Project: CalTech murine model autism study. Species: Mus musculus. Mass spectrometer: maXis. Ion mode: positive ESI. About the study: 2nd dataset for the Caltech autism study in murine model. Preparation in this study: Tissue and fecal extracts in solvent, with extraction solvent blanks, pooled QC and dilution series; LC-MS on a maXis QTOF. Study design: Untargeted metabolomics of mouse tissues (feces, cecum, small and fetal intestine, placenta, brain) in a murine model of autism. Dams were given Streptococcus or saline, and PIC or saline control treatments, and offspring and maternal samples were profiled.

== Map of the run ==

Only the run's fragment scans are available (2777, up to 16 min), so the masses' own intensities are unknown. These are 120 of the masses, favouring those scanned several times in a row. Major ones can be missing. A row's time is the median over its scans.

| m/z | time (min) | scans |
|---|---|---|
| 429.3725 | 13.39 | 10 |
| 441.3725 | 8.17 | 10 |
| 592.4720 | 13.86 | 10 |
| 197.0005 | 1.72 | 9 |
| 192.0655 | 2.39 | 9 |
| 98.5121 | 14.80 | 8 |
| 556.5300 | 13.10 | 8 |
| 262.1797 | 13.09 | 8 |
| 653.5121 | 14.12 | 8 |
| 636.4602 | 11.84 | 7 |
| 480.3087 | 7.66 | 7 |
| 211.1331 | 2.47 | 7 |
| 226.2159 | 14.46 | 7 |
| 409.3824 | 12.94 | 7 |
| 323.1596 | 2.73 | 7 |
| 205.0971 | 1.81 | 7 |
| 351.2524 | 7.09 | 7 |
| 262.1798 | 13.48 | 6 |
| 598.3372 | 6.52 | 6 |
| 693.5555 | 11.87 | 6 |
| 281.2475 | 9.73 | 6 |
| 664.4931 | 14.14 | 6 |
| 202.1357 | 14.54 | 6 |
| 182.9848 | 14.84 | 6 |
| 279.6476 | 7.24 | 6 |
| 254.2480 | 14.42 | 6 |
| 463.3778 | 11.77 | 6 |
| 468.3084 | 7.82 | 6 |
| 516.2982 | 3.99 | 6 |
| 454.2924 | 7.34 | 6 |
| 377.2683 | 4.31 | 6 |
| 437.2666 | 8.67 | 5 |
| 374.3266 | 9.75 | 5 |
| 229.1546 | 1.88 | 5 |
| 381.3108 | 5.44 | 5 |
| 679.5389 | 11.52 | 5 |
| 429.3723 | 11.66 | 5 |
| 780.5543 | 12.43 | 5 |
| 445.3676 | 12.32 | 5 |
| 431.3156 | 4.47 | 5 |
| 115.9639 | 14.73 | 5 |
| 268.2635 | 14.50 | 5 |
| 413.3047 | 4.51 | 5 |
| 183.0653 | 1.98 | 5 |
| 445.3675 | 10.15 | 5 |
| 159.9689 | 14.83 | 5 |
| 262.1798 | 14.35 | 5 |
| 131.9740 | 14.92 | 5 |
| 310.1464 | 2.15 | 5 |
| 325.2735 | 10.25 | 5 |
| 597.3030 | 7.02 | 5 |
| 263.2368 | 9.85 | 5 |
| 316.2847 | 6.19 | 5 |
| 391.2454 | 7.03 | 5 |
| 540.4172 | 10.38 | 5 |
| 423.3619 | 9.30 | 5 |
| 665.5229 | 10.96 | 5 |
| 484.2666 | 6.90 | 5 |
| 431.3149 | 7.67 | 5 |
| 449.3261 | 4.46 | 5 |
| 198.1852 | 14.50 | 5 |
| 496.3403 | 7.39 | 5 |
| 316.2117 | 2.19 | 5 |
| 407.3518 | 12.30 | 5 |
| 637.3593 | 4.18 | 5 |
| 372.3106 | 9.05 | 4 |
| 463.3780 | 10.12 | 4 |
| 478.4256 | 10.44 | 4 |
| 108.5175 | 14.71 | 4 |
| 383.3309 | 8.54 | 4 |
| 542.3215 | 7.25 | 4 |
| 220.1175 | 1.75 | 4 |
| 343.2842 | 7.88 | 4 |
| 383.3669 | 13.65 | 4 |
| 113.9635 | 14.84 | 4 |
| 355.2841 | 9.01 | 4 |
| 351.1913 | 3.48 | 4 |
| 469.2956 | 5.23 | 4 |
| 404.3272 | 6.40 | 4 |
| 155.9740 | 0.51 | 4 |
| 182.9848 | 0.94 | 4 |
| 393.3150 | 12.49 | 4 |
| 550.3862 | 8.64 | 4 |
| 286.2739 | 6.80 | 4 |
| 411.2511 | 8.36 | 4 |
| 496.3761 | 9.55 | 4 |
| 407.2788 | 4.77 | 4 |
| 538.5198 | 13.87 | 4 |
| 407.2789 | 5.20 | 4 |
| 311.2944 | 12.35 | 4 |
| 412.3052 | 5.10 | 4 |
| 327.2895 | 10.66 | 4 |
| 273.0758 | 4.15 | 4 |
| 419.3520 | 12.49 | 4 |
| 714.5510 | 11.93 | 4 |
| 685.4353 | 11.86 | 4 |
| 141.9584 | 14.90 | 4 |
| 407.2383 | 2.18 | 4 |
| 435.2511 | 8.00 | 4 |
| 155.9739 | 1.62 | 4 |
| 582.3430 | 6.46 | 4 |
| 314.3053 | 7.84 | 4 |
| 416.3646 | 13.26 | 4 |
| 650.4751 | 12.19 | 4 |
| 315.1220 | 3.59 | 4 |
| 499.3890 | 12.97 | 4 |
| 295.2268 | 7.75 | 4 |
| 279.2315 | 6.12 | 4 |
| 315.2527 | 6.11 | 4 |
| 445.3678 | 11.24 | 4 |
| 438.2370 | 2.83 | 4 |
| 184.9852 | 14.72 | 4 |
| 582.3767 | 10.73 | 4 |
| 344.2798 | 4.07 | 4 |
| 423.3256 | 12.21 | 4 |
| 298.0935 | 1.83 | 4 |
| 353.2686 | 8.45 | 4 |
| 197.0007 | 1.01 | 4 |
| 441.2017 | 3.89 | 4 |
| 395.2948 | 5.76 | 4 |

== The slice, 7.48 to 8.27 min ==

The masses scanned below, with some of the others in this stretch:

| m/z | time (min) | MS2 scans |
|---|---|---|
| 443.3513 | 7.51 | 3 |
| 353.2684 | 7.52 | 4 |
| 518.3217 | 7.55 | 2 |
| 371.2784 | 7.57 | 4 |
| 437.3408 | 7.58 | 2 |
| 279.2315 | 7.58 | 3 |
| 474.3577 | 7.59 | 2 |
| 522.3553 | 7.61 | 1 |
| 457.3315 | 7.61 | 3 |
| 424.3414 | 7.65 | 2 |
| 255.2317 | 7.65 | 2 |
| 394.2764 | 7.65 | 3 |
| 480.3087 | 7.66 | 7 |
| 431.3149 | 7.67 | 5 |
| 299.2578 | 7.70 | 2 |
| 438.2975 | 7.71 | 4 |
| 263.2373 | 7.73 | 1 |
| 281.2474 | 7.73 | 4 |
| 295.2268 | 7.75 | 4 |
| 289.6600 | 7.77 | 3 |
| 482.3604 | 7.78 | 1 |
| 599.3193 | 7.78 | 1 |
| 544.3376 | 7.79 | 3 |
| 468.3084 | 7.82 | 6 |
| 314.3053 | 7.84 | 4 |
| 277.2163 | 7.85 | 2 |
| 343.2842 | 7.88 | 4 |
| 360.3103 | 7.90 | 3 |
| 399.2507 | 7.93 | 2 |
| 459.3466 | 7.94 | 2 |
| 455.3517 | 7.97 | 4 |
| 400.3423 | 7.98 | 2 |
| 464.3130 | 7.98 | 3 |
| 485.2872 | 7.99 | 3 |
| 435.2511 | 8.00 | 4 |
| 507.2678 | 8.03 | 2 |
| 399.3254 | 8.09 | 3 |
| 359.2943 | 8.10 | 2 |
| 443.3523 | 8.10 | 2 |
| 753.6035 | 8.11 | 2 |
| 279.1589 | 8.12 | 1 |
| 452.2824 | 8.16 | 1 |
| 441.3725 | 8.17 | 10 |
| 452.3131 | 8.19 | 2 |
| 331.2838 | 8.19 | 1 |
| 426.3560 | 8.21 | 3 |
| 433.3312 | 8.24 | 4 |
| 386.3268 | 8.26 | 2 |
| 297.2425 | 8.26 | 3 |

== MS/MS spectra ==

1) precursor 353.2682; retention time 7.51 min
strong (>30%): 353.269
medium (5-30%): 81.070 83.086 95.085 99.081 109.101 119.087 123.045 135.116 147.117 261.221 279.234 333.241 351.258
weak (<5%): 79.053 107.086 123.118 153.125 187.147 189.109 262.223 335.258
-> Composition C21H37O4+; not identified further. (p = 1.00).
Peak formulas, by exact mass: 79.053 C6H7+; 81.070 C6H9+; 83.086 C6H11+; 95.085 C7H11+; 99.081 C6H11O+; 107.086 C8H11+; 109.101 C8H13+; 123.045 C7H7O2+; 123.118 C9H15+; 147.117 C11H15+; 261.221 C18H29O+ (C3H8O3 lost); 335.258 C21H35O3+ (H2O lost); 353.269 C21H37O4+ (precursor)

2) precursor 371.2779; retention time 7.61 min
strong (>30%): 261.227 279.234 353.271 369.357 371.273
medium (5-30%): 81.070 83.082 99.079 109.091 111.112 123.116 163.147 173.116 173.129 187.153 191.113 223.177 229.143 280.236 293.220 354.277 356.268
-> Tentative composition C21H39O5+. A better scan would help confirm this.

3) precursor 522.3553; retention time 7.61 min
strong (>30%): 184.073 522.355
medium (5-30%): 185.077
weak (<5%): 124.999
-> Composition C26H53NO7P+; not identified further. (p = 1.00).
Peak formulas, by exact mass: 124.999 C2H6O4P+; 184.073 C5H15NO4P+; 522.355 C26H53NO7P+ (precursor)

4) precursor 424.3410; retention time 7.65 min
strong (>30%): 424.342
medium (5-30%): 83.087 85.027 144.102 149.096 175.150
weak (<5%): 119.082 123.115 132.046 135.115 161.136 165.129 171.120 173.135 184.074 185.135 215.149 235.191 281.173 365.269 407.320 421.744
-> Level 3: CAR 18:2 | C25H45NO4 | [M+H]+.
Peak formulas, by exact mass: 144.102 C7H14NO2+; 149.096 C10H13O+; 235.191 C12H27O4+; 365.269 C22H37O4+ (C3H9N lost); 424.342 C25H46NO4+ (precursor)

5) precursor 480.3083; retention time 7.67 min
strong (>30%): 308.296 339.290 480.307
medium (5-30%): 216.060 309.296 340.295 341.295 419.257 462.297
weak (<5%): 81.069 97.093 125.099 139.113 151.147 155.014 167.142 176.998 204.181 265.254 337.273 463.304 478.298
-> [M+H]+ of LPE 18:1, C23H46NO7P (rule-based lipid annotation). Double-bond position and branching are not determined.
Peak formulas, by exact mass: 308.296 C20H38NO+; 337.273 C21H37O3+; 339.290 C21H39O3+; 462.297 C23H45NO6P+ (H2O lost); 480.307 C23H47NO7P+ (precursor)

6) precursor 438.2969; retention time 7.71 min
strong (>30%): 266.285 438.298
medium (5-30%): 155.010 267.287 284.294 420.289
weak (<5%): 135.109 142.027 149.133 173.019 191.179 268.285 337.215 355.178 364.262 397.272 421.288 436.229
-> [M+H]+ of C21H44NO6P. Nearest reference: LPE O-16:1; the fit is partial.
Peak formulas, by exact mass: 142.027 C2H9NO4P+; 155.010 C3H8O5P+; 266.285 C18H36N+; 284.294 C18H38NO+; 364.262 C18H39NO4P+ (C3H6O2 lost); 438.298 C21H45NO6P+ (precursor)

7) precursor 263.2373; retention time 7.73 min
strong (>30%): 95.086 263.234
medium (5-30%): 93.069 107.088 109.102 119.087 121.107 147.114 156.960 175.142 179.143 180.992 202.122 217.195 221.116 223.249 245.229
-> Neutral losses: C2H6O to 217.195. Small ions: 109.102 C8H13+, 95.086 C7H11+. Formula: undetermined. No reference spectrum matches.

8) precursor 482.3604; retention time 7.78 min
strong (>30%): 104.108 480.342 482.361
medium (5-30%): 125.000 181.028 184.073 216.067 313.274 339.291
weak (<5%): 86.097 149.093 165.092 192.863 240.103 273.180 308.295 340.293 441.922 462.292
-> Composition C24H53NO6P+; not identified further.

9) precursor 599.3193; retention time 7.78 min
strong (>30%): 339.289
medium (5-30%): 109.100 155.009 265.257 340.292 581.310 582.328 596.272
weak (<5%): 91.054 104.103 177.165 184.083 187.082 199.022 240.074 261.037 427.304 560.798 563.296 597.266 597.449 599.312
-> Likely the lipid LPI 18:1 (C27H51O12P, [M+H]+). (p = 0.75).
Peak formulas, by exact mass: 261.037 C6H14O9P+; 339.289 C21H39O3+; 581.310 C27H50O11P+ (H2O lost); 599.312 C27H52O12P+ (precursor)

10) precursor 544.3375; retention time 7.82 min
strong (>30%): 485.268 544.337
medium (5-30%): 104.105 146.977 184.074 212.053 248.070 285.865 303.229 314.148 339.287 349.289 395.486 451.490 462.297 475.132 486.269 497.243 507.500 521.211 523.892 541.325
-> Tentative composition C26H52NNaO7P+.

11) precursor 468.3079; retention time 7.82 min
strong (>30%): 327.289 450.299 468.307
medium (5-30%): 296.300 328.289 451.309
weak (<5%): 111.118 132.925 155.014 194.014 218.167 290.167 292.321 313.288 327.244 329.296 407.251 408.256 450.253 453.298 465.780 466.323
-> [M+H]+ of LPE 17:0, C22H46NO7P (rule-based lipid annotation).
Peak formulas, by exact mass: 327.289 C20H39O3+; 450.299 C22H45NO6P+ (H2O lost); 468.307 C22H47NO7P+ (precursor)

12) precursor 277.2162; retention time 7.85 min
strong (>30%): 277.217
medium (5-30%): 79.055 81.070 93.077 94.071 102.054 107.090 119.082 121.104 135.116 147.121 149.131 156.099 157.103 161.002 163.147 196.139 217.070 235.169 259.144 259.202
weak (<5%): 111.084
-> Composition C18H29O2+; not identified further.

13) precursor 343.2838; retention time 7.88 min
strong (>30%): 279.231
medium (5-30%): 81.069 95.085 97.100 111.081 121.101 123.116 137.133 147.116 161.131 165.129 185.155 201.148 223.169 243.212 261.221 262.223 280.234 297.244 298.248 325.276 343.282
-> Likely formula C20H38O4 ([M+H]+, ion C20H39O4+). (p = 0.81).
Peak formulas, by exact mass: 95.085 C7H11+; 97.100 C7H13+; 111.081 C7H11O+; 121.101 C9H13+; 137.133 C10H17+; 161.131 C12H17+; 201.148 C11H21O3+; 243.212 C18H27+; 261.221 C18H29O+; 279.231 C18H31O2+; 343.282 C20H39O4+ (precursor)

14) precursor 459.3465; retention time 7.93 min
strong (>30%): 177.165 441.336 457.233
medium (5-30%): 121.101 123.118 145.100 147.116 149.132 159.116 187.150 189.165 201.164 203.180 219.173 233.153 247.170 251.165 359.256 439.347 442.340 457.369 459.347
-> Likely formula C29H46O4 ([M+H]+, ion C29H47O4+). (p = 0.92).
Peak formulas, by exact mass: 121.101 C9H13+; 147.116 C11H15+; 149.132 C11H17+; 159.116 C12H15+; 177.165 C13H21+; 201.164 C15H21+; 203.180 C15H23+; 233.153 C15H21O2+; 247.170 C16H23O2+; 441.336 C29H45O3+ (H2O lost); 459.347 C29H47O4+ (precursor)

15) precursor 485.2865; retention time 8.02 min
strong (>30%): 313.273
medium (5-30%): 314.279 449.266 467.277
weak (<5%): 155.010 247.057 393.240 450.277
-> [M+H]+ of LPG 16:0, C22H45O9P; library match, given at the level the spectrum supports.
Peak formulas, by exact mass: 155.010 C3H8O5P+; 247.057 C6H16O8P+; 313.273 C19H37O3+; 449.266 C22H42O7P+ (2 H2O lost)

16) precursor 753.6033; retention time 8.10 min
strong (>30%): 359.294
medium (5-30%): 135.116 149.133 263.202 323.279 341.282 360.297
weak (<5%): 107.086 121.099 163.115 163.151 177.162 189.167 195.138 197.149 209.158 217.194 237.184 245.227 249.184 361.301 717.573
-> Composition C48H81O6+; not identified further. (p = 1.00).
Peak formulas, by exact mass: 135.116 C10H15+; 149.133 C11H17+; 359.294 C24H39O2+

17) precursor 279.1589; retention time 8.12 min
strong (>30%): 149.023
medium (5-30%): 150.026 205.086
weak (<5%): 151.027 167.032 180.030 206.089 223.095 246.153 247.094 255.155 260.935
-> Likely formula C16H22O4 ([M+H]+, ion C16H23O4+). (p = 0.93). Likely class: Benzene and substituted derivatives. A better scan would help confirm this.
Chance of each structure for C16H22O4 [M+H]+: 21% Dibutyl phthalate, CCCCOC(=O)c1ccccc1C(=O)OCCCC; 4% Diisobutyl phthalate, CC(C)COC(=O)c1ccccc1C(=O)OCC(C)C; 3% Octyl hydrogen phthalate, CCCCCCCCOC(=O)c1ccccc1C(=O)O; 3% Butyl isobutyl phthalate, CCCCOC(=O)c1ccccc1C(=O)OCC(C)C; 69% other
Peak formulas, by exact mass: 149.023 C8H5O3+; 205.086 C12H13O3+ (C4H10O lost)

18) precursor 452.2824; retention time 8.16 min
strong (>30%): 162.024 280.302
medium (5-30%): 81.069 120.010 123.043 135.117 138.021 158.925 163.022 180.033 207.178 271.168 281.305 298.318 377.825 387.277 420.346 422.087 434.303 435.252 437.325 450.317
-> Small ions: 135.117 C10H15+. Formula: undetermined. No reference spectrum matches.

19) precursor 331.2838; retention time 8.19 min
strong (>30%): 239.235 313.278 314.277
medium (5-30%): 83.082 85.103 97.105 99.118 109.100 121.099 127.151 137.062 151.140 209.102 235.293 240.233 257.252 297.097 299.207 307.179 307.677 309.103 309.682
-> Likely formula C19H38O4 ([M+H]+, ion C19H39O4+). Some main peaks are unassigned, so the spectrum may be mixed.

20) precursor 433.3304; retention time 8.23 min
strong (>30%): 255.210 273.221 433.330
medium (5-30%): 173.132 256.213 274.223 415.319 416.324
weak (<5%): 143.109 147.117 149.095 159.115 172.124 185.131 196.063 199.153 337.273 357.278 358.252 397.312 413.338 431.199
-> Likely formula C27H44O4 ([M+H]+, ion C27H45O4+). (p = 0.95).
Peak formulas, by exact mass: 173.132 C13H17+; 255.210 C19H27+; 273.221 C19H29O+; 337.273 C21H37O3+ (C6H8O lost); 433.330 C27H45O4+ (precursor)

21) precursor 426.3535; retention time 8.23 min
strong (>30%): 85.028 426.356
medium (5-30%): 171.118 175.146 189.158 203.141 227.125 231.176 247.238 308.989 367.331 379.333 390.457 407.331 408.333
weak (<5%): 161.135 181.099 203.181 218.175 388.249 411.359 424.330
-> Small ions: 85.028 C4H5O2+. Formula: undetermined. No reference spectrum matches.

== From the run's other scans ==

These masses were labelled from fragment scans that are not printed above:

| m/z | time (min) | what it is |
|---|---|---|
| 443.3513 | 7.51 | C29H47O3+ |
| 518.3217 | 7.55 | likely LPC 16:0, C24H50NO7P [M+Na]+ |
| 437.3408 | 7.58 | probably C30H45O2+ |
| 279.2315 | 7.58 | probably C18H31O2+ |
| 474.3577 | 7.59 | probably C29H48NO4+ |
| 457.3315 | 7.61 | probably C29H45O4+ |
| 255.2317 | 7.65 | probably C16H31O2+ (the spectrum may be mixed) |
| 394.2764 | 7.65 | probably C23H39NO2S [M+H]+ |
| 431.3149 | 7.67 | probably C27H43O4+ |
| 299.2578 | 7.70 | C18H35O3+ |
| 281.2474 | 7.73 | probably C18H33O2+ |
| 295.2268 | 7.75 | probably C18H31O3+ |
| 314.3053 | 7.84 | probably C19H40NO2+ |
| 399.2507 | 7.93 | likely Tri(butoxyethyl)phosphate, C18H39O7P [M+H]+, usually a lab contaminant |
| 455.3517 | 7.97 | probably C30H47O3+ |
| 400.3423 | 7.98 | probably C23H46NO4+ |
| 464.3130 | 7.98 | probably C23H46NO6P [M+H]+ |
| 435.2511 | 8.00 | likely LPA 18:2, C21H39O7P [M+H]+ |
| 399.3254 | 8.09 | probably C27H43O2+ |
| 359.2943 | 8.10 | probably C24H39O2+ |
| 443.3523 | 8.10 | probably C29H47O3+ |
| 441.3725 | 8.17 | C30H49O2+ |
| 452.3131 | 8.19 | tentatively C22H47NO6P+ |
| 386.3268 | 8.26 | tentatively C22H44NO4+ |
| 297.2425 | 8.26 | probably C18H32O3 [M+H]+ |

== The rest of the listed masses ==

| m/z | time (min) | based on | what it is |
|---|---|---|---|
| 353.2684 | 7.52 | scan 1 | C21H37O4+ |
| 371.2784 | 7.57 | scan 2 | tentatively C21H39O5+ |
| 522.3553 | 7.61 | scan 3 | C26H53NO7P+ |
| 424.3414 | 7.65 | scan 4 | CAR 18:2, C25H45NO4 [M+H]+ |
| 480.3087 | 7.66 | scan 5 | LPE 18:1, C23H46NO7P [M+H]+ |
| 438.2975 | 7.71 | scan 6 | tentatively LPE O-16:1 or an isomer, C21H44NO6P [M+H]+ |
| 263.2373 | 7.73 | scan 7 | no label |
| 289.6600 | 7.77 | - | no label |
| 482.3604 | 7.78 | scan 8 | probably C24H53NO6P+ |
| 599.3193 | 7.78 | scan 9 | likely LPI 18:1, C27H51O12P [M+H]+ |
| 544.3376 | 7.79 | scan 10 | tentatively C26H52NNaO7P+ |
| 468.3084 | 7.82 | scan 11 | LPE 17:0, C22H46NO7P [M+H]+ |
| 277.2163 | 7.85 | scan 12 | probably C18H29O2+ |
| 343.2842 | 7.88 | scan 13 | probably C20H38O4 [M+H]+ |
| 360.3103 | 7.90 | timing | probably [M+NH4]+ of the molecule that gives 343.2842 (C20H38O4) |
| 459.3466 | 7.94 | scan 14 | probably C29H46O4 [M+H]+ |
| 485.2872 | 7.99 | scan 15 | putatively LPG 16:0, C22H45O9P [M+H]+ |
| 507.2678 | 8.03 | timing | probably [M+Na]+ of the molecule that gives 485.2872 (putatively LPG 16:0) |
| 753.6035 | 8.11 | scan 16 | C48H81O6+ |
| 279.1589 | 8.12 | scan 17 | probably C16H22O4 [M+H]+ |
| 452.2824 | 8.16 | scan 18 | no label |
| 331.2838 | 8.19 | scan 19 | probably C19H38O4 [M+H]+ (the spectrum may be mixed) |
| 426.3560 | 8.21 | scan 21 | no label |
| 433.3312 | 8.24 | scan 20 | probably C27H44O4 [M+H]+ |

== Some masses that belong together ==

- At 7.88 min, 2 masses probably come from one molecule, C20H38O4: 343.2842 [M+H]+ and 360.3103 [M+NH4]+.
- At 7.99 min, 2 masses probably come from one molecule, putatively LPG 16:0 (C22H45O9P): 485.2872 [M+H]+ and 507.2678 [M+Na]+.